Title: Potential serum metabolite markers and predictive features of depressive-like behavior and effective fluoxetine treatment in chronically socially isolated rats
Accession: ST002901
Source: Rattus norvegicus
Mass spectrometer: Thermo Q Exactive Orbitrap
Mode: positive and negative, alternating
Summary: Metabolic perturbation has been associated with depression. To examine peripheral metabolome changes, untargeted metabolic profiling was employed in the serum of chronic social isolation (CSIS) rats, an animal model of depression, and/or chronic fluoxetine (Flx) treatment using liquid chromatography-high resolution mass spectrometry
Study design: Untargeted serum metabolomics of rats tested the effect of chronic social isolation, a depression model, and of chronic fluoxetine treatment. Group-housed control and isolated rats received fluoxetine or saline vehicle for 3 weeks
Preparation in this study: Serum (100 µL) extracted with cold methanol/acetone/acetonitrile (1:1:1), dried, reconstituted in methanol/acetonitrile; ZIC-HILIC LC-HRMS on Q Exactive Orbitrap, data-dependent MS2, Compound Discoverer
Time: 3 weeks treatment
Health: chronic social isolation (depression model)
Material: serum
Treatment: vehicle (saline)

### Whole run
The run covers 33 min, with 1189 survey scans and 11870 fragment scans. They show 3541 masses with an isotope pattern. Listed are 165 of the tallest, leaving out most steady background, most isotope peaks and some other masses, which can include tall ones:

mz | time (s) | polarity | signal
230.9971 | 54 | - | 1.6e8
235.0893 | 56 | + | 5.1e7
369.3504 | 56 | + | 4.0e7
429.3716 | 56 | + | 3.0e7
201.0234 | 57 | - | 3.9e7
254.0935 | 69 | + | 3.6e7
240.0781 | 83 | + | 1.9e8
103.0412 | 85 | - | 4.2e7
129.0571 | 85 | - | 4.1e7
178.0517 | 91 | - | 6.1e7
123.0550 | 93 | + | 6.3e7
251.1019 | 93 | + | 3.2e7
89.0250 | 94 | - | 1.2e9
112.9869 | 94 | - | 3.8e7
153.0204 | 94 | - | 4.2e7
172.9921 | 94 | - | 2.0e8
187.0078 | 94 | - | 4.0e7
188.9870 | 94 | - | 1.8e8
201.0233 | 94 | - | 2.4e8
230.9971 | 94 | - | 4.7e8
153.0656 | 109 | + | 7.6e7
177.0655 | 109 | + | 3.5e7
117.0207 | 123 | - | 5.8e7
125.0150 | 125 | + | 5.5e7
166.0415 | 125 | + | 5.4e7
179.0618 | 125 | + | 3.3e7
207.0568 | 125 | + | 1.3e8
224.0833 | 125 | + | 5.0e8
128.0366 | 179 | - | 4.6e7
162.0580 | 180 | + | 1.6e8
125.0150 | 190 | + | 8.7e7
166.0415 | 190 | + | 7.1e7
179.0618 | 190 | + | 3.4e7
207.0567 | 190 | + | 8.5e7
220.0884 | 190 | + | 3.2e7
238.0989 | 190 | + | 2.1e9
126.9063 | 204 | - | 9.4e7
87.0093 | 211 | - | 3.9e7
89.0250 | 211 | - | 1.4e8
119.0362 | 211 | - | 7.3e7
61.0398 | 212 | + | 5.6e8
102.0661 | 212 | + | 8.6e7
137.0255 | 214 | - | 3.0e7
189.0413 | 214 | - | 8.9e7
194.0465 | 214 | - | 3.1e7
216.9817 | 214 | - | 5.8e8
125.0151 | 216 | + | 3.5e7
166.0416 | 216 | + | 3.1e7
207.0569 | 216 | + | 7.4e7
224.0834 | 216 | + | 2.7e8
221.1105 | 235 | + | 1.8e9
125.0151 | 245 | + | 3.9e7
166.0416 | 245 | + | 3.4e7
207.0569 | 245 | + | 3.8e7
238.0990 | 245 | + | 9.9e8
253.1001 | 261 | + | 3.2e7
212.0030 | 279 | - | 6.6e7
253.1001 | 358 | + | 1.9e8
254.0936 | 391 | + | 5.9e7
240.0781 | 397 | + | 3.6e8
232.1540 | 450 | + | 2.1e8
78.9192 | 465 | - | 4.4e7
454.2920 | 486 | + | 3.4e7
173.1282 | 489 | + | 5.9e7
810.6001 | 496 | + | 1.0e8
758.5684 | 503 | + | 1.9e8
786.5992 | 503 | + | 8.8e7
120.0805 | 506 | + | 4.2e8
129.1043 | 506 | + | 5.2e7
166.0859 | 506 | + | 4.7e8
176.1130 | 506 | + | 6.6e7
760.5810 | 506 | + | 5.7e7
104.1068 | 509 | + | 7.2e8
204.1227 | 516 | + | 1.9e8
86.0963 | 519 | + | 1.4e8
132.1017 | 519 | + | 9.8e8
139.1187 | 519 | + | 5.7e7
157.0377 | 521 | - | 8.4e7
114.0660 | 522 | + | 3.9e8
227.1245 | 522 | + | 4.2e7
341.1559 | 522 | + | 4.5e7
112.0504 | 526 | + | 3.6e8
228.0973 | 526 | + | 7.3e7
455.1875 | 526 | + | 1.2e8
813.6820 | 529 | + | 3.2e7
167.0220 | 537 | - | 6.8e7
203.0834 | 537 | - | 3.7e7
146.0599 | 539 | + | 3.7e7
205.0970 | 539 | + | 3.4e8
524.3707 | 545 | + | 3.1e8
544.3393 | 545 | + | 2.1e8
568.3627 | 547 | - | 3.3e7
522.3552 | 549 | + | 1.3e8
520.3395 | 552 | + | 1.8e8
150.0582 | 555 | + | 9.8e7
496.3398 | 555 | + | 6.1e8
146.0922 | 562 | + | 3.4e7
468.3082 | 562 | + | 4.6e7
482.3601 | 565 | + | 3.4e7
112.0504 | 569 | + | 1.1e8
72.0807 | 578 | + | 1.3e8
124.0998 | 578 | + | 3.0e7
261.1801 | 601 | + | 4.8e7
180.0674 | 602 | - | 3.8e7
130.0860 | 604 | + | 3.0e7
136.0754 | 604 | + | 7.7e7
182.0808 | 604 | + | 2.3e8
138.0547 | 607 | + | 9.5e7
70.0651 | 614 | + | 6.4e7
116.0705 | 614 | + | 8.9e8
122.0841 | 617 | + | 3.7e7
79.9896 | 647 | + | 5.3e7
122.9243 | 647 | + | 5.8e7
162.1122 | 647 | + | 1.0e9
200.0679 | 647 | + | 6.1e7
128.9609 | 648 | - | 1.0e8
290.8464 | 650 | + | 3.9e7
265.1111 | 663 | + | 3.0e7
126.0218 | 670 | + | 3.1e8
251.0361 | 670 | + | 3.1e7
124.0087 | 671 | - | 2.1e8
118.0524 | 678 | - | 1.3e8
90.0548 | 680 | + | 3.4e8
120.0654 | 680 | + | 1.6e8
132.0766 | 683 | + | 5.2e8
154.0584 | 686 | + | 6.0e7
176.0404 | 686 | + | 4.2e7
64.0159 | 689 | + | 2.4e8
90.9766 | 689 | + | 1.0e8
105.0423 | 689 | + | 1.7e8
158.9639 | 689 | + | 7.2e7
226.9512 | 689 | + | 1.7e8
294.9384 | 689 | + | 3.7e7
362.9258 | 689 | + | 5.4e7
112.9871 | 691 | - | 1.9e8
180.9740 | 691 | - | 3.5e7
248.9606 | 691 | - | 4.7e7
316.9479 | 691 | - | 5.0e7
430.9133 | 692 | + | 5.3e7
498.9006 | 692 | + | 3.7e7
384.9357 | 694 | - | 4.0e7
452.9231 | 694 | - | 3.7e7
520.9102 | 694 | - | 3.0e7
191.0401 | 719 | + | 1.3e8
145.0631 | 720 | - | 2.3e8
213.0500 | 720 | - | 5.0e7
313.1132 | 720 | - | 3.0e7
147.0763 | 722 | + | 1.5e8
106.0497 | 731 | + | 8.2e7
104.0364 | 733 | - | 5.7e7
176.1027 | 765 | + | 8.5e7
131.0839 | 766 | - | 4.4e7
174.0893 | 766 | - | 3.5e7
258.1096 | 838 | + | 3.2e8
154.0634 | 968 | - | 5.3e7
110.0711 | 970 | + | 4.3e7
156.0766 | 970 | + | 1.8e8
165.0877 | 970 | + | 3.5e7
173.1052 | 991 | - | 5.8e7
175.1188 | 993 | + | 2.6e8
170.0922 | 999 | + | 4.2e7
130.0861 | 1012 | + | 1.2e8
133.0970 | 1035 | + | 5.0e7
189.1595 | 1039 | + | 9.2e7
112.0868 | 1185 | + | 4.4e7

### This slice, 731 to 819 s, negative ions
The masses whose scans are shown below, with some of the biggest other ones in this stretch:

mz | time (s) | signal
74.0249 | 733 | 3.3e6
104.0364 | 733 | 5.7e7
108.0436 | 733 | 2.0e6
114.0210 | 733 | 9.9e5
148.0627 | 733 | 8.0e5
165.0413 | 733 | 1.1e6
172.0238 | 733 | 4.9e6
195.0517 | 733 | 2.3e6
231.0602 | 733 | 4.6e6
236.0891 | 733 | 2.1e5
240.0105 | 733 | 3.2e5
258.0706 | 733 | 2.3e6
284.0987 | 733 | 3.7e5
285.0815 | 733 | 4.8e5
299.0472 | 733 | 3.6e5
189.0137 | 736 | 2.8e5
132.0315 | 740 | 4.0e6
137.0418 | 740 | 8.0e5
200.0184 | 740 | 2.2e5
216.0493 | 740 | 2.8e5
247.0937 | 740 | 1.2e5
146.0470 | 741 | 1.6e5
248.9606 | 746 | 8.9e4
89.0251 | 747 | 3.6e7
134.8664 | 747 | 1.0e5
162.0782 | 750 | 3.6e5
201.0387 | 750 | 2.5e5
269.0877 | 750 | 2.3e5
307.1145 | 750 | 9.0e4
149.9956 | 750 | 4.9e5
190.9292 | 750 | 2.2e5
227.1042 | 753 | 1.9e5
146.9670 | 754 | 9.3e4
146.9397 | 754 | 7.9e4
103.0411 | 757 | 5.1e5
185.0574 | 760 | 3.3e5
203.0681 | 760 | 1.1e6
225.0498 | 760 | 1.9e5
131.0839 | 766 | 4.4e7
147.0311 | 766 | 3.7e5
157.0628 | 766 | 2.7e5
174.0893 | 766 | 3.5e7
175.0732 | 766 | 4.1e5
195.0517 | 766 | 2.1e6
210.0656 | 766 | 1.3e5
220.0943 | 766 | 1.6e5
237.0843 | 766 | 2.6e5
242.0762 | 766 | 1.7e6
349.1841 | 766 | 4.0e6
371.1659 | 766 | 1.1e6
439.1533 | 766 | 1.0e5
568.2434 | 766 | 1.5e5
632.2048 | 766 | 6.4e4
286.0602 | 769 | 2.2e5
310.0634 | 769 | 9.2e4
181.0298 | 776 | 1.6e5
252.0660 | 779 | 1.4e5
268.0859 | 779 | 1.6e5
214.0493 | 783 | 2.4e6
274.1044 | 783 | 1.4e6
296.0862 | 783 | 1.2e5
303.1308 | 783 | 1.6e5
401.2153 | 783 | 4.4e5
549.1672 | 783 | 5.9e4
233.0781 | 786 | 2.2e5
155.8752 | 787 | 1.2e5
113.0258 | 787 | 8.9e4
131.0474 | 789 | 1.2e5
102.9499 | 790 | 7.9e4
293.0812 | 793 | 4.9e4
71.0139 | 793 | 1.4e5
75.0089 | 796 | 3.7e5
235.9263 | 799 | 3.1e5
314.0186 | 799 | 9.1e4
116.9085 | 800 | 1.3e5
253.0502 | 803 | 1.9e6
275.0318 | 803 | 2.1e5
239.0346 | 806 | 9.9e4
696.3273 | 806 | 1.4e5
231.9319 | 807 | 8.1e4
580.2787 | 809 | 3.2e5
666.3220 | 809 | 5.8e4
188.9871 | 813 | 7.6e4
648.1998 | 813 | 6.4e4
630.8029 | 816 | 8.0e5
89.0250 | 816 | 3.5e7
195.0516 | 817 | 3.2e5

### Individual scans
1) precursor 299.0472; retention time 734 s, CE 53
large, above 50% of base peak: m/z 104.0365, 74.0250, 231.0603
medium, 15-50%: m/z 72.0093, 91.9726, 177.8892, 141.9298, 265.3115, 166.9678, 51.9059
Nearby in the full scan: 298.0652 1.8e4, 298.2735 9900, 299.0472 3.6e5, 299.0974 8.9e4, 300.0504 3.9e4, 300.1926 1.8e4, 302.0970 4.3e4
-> No formula scored well. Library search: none.

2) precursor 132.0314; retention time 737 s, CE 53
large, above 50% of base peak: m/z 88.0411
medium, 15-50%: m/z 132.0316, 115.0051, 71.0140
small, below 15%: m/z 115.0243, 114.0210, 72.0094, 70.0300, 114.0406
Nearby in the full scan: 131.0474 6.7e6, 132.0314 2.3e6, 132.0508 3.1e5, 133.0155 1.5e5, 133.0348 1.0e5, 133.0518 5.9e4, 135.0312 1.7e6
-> Neutral losses: NH3 to 115.0051, CO2 to 88.0411. No formula scored well. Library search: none.

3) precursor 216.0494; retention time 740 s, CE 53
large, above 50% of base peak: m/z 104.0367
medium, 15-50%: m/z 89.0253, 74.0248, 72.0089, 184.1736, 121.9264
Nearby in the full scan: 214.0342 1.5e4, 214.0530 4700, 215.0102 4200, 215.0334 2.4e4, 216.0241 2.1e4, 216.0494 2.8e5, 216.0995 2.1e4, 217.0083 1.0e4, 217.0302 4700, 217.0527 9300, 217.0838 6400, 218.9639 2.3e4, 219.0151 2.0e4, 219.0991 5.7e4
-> No formula scored well. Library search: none.

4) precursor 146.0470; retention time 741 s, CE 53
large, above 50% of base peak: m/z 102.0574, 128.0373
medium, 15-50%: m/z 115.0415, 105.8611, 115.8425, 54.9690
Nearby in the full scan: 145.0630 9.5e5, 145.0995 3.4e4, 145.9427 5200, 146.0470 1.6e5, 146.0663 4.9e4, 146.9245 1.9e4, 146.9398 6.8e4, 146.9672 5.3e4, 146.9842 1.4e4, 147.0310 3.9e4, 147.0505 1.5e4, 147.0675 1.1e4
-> Neutral losses: H2O to 128.0373, CO2 to 102.0574. No formula scored well. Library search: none.

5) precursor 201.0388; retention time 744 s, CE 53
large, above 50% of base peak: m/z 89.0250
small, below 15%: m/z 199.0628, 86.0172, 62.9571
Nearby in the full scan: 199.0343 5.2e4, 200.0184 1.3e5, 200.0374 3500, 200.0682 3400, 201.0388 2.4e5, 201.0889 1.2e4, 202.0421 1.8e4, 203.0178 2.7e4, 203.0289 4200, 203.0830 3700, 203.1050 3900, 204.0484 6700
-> Tentative composition C7H6N4NaO2-. This ion alone may not settle the call. Estimated probability 0.75.

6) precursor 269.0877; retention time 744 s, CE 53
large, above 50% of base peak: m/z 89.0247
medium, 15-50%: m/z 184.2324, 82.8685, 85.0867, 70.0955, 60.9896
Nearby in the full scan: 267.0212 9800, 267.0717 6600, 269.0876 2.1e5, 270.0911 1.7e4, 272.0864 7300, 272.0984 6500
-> Neutral losses: C6H12O6 to 89.0247. Tentative composition C9H17O9-. This scan alone may not settle the call. Some main peaks are unassigned, so the spectrum may be mixed.

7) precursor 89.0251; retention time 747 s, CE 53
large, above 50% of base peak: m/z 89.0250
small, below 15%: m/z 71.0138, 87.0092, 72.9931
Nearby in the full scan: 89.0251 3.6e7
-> Neutral losses: H2O to 71.0138. Fragment formulas: 72.9931 C2HO3-, 71.0138 C3H3O2-. Likely formula C3H6O3 ([M-H]-, ion C3H5O3-). Estimated probability 0.84.
Candidates for C3H6O3 [M-H]-, with the chance of each: Lactic acid, CC(O)C(=O)O (17%) | 1,1-dihydroxypropan-2-one, CC(=O)C(O)O (8%) | Dihydroxyacetone, O=C(CO)CO (6%) | prop-2-ene-1,1,2-triol, C=C(O)C(O)O (5%) | 3,3-dihydroxypropanal, O=CCC(O)O (4%) | other (60%)

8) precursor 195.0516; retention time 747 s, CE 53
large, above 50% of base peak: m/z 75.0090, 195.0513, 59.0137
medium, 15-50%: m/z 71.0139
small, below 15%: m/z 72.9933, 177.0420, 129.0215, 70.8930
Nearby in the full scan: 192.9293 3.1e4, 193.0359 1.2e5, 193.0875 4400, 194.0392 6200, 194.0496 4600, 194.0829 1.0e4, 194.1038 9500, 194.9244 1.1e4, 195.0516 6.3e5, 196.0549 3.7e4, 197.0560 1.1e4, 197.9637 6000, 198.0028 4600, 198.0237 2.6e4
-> Ion formula C6H11O7-; adduct and structure open. Estimated probability 0.92.

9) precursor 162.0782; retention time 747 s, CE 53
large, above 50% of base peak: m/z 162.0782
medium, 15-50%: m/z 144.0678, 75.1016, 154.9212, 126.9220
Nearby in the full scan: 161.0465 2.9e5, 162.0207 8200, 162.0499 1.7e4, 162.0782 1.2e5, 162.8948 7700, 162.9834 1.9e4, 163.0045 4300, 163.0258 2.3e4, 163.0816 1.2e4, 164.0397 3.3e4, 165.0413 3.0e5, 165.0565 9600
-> Tentative composition C7H8N5-.

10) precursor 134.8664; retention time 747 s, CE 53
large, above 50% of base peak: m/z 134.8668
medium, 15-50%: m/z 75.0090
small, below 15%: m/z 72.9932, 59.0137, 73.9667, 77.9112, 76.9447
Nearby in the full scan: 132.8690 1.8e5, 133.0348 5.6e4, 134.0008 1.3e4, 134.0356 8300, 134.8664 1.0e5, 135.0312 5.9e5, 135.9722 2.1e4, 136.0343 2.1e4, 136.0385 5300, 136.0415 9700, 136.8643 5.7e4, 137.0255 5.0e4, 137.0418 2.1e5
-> No formula scored well. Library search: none. The spectrum may be mixed.

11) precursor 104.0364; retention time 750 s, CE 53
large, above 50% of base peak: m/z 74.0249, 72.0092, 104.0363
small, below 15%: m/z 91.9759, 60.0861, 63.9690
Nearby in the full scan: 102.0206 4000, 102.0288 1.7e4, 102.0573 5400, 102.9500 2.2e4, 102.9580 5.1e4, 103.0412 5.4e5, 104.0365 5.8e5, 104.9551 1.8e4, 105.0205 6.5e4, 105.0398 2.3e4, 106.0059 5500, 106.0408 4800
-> No formula scored well. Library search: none.

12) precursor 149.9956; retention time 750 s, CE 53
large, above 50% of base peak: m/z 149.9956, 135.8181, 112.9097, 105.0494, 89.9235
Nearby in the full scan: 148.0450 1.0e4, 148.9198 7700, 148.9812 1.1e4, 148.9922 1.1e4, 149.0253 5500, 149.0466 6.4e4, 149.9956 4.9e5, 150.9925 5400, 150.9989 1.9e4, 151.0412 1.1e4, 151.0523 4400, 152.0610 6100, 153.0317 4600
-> Reads as inorganic or metal-containing ion. Estimated probability 0.65.

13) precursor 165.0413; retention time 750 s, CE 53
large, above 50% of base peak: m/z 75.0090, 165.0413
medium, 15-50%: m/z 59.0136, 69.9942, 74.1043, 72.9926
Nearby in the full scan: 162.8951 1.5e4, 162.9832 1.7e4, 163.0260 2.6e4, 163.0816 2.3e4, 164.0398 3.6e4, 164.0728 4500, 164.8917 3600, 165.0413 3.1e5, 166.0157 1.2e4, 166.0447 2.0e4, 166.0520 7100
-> No formula scored well. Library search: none.

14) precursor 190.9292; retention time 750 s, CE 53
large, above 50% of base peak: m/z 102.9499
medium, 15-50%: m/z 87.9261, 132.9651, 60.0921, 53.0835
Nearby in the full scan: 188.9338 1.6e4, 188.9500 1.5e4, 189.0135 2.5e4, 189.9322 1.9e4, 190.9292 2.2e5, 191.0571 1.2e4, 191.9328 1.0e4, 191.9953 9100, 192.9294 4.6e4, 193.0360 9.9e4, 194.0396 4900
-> Reads as inorganic or metal-containing ion. Estimated probability 0.65.

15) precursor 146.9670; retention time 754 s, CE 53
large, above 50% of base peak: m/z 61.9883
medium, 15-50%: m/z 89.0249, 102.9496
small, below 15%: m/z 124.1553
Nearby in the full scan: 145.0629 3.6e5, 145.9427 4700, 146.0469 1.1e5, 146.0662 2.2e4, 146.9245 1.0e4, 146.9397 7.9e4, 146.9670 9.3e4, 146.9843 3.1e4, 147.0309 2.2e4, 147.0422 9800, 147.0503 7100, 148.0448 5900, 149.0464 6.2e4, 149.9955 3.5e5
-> Reads as inorganic or metal-containing ion. This scan alone may not settle the call. Estimated probability 0.76. The spectrum may be mixed.

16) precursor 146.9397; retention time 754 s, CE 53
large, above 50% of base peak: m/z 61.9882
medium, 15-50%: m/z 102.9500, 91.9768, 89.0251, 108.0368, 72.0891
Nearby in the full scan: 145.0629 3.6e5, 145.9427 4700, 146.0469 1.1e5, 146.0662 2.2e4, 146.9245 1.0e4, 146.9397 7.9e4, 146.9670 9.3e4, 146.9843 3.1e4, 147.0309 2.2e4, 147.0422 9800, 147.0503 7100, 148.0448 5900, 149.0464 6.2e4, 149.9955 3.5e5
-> No formula scored well. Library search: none. The spectrum may be mixed.

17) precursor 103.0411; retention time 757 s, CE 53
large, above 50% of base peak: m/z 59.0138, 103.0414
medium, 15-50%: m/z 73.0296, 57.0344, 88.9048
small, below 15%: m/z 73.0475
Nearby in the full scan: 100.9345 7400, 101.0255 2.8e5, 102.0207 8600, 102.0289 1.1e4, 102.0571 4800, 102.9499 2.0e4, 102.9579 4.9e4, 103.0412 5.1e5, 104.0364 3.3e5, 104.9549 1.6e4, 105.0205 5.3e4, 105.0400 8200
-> No formula scored well. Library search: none.

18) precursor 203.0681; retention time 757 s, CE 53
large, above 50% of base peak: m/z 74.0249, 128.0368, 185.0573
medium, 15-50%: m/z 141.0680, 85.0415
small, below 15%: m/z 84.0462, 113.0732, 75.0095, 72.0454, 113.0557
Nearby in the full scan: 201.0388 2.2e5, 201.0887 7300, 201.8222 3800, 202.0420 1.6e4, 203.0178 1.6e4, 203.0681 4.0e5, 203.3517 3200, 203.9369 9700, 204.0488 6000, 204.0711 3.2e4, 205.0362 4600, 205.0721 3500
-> Neutral losses: H2O to 185.0573, C2H5NO2 to 128.0368, C5H7NO3 to 74.0249. No formula scored well. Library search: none.

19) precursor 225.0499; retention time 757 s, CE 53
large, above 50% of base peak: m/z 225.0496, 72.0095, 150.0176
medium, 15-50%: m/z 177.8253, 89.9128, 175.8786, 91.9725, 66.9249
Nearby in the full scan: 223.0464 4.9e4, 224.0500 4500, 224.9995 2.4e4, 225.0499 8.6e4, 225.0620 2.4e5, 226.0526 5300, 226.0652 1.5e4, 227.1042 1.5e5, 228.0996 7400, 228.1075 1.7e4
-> Neutral losses: C2H5NO2 to 150.0176. Tentative composition C7H10N2NaO5-. This ion alone may not settle the call. The spectrum may be mixed.

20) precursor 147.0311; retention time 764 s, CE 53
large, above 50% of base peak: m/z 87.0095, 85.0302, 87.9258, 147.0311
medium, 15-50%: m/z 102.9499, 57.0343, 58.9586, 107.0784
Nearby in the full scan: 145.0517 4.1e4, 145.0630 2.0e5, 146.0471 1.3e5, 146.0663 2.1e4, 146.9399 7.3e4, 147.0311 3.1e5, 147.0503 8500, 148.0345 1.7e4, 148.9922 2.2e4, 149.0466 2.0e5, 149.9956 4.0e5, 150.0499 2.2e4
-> Fragments: 87.0095 C3H3O3-, 85.0302 C4H5O2-. Ion formula C5H7O5-; adduct and structure open. Estimated probability 0.92.

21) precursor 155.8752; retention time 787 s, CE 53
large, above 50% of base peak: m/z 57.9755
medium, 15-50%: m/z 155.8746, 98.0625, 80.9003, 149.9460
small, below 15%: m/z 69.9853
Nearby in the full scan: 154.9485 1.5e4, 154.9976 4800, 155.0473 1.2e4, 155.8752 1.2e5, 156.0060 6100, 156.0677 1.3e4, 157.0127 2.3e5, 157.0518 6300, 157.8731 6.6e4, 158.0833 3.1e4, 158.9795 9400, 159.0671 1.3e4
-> Reads as inorganic or metal-containing ion. Estimated probability 0.65.

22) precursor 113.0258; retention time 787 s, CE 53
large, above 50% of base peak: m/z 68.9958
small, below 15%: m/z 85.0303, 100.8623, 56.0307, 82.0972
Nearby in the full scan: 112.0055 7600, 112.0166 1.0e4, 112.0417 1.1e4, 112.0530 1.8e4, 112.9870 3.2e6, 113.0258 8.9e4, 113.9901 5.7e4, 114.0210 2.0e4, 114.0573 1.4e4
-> No formula scored well. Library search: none. The spectrum may be mixed.

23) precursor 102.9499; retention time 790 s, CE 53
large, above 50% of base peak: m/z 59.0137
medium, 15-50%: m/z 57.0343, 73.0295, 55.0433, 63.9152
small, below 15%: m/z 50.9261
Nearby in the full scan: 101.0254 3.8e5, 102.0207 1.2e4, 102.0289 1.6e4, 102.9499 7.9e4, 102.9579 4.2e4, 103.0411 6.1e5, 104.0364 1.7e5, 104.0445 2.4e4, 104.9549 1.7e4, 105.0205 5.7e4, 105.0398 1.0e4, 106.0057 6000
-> No formula scored well. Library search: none. The spectrum may be mixed.

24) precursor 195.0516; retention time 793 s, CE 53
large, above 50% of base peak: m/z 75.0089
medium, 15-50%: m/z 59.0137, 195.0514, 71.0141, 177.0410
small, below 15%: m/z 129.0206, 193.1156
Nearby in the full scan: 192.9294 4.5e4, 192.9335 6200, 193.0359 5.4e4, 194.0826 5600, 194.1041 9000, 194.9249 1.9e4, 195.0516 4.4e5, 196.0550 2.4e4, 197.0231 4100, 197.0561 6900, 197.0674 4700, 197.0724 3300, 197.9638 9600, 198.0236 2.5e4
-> Ion formula C6H11O7-; adduct and structure open. Estimated probability 0.92.

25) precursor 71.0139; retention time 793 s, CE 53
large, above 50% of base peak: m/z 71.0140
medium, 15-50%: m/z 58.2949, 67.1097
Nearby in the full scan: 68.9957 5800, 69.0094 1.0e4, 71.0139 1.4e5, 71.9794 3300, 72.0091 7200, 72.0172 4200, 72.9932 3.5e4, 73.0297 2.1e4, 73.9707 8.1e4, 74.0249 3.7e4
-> Tentative composition C3H3O2-. This ion alone may not settle the call.

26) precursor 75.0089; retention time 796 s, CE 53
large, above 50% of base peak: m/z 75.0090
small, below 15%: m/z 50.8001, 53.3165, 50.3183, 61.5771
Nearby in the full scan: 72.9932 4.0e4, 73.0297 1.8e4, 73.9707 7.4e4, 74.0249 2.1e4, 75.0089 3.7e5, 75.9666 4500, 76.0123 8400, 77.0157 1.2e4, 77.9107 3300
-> Ion formula C2H3O3-; adduct and structure open. This scan alone may not settle the call.

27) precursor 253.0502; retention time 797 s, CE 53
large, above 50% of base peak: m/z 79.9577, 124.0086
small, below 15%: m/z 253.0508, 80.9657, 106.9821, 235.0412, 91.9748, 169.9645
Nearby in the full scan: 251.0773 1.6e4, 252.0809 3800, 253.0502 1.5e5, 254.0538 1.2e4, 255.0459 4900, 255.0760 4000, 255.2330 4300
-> Reads as calcium adduct ion (CaC9H13N2O4-). Estimated probability 0.68.

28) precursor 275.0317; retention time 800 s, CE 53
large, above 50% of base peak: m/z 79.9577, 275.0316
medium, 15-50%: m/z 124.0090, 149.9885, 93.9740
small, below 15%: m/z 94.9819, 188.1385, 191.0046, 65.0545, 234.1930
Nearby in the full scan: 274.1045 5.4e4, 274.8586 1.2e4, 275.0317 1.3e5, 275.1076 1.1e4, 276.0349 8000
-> Reads as inorganic or metal-containing ion. Estimated probability 0.80.

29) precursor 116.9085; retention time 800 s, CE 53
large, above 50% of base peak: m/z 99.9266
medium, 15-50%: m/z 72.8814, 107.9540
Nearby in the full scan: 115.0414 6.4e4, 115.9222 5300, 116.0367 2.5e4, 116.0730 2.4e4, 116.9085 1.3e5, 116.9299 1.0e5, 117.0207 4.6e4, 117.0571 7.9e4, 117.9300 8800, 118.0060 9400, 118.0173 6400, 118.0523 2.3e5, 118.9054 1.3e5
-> Reads as inorganic or metal-containing ion. This scan alone may not settle the call. Estimated probability 0.78. The spectrum may be mixed.

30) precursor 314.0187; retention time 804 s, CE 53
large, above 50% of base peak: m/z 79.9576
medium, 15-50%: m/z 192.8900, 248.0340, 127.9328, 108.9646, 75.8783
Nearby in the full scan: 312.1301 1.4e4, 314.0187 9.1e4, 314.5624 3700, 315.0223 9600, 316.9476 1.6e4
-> Reads as inorganic or metal-containing ion. Estimated probability 0.65.

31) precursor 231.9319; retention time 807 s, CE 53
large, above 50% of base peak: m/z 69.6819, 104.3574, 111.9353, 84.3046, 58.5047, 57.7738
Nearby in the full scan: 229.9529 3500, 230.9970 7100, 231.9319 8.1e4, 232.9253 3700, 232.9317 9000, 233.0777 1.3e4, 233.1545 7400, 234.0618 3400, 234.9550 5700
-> Reads as inorganic or metal-containing ion. This scan alone may not settle the call. Estimated probability 0.78.

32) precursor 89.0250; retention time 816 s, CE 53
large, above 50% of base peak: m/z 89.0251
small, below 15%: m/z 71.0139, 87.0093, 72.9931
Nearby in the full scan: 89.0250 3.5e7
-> Neutral losses: H2O to 71.0139. Likely formula C3H6O3 ([M-H]-, ion C3H5O3-). Estimated probability 0.84.
Candidates for C3H6O3 [M-H]-, with the chance of each: Lactic acid, CC(O)C(=O)O (17%) | 1,1-dihydroxypropan-2-one, CC(=O)C(O)O (8%) | Dihydroxyacetone, O=C(CO)CO (6%) | prop-2-ene-1,1,2-triol, C=C(O)C(O)O (5%) | 3,3-dihydroxypropanal, O=CCC(O)O (4%) | other (60%)

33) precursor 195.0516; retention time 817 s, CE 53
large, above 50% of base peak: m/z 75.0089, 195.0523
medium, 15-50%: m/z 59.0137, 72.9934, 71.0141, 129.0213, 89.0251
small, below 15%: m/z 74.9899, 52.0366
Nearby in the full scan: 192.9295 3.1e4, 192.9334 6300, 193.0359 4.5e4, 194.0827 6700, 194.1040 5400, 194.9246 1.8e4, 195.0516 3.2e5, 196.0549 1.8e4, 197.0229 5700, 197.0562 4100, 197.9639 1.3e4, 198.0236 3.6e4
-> Ion formula C6H11O7-; adduct and structure open. Estimated probability 0.92.

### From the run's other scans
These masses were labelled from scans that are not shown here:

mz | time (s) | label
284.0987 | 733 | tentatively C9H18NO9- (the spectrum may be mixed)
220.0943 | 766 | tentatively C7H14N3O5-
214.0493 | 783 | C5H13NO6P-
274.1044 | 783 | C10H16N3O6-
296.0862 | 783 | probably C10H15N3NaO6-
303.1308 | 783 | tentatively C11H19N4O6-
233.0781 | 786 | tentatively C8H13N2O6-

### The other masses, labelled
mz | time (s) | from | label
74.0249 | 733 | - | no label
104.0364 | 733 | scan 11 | no label
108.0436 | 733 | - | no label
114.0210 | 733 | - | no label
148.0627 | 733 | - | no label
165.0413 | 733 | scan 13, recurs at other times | no label (perhaps background, or a peak's tail)
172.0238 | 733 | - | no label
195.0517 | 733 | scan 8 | C6H11O7-
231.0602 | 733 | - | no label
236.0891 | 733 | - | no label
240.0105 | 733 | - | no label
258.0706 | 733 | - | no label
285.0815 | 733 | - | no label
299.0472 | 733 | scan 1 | no label
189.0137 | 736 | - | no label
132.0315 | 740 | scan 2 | no label
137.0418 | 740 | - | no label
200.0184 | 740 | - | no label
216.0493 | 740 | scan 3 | no label
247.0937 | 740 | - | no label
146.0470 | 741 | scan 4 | no label
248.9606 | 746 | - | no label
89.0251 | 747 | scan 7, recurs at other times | probably C3H6O3 [M-H]- (perhaps background, or a peak's tail)
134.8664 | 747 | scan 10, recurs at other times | no label (perhaps background, or a peak's tail)
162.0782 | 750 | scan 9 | tentatively C7H8N5-
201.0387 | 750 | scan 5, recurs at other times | tentatively C7H6N4NaO2- (perhaps background, or a peak's tail)
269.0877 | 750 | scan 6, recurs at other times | tentatively C9H17O9- (the spectrum may be mixed) (perhaps background, or a peak's tail)
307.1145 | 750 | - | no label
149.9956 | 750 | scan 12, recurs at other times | probably an inorganic or metal-containing ion (perhaps background, or a peak's tail)
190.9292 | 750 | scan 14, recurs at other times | probably an inorganic or metal-containing ion (perhaps background, or a peak's tail)
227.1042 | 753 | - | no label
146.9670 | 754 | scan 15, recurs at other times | probably an inorganic or metal-containing ion (perhaps background, or a peak's tail)
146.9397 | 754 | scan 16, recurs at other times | no label (perhaps background, or a peak's tail)
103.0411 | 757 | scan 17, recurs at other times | no label (perhaps background, or a peak's tail)
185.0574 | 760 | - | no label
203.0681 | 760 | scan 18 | no label
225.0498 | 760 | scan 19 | tentatively C7H10N2NaO5- (the spectrum may be mixed)
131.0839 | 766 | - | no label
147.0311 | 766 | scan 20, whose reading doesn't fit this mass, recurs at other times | no label (perhaps background, or a peak's tail)
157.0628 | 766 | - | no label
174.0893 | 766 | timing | probably [M-H]- of the molecule that gives 220.0943 (tentatively C6H13N3O3)
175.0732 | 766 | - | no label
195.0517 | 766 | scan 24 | C6H11O7-
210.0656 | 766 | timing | probably [M+Cl]- of the molecule that gives 220.0943 (tentatively C6H13N3O3)
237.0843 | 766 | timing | probably [M+NO3]- of the molecule that gives 220.0943 (tentatively C6H13N3O3)
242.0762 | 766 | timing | probably [M-H+HCOONa]- of the molecule that gives 220.0943 (tentatively C6H13N3O3)
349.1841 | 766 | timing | probably [2M-H]- of the molecule that gives 220.0943 (tentatively C6H13N3O3)
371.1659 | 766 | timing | probably [2M+Na-2H]- of the molecule that gives 220.0943 (tentatively C6H13N3O3)
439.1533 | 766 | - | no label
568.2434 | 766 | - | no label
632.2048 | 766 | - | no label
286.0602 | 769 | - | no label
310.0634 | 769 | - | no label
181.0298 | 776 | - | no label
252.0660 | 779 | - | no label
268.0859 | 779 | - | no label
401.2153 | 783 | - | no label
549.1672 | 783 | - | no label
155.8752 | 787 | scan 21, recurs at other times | probably an inorganic or metal-containing ion (perhaps background, or a peak's tail)
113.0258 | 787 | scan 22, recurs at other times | no label (perhaps background, or a peak's tail)
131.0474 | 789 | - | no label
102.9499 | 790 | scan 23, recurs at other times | no label (perhaps background, or a peak's tail)
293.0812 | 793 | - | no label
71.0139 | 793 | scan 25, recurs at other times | tentatively C3H3O2- (perhaps background, or a peak's tail)
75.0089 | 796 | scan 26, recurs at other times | probably C2H3O3- (perhaps background, or a peak's tail)
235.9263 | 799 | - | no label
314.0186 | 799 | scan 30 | probably an inorganic or metal-containing ion
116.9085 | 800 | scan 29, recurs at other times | probably an inorganic or metal-containing ion (perhaps background, or a peak's tail)
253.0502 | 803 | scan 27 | probably a calcium adduct ion
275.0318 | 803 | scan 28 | probably an inorganic or metal-containing ion
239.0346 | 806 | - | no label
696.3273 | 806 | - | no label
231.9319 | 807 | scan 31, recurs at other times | probably an inorganic or metal-containing ion (perhaps background, or a peak's tail)
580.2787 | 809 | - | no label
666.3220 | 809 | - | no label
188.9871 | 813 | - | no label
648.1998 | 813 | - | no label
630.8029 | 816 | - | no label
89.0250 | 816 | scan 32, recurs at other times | probably C3H6O3 [M-H]- (perhaps background, or a peak's tail)
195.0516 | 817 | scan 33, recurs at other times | C6H11O7- (perhaps background, or a peak's tail)

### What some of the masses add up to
- At 766 s, 7 masses probably come from one molecule, C6H13N3O3: 220.0943 [M+HCOO]-, 174.0893 [M-H]-, 210.0656 [M+Cl]-, 237.0843 [M+NO3]-, 242.0762 [M-H+HCOONa]-, 349.1841 [2M-H]- and 371.1659 [2M+Na-2H]-.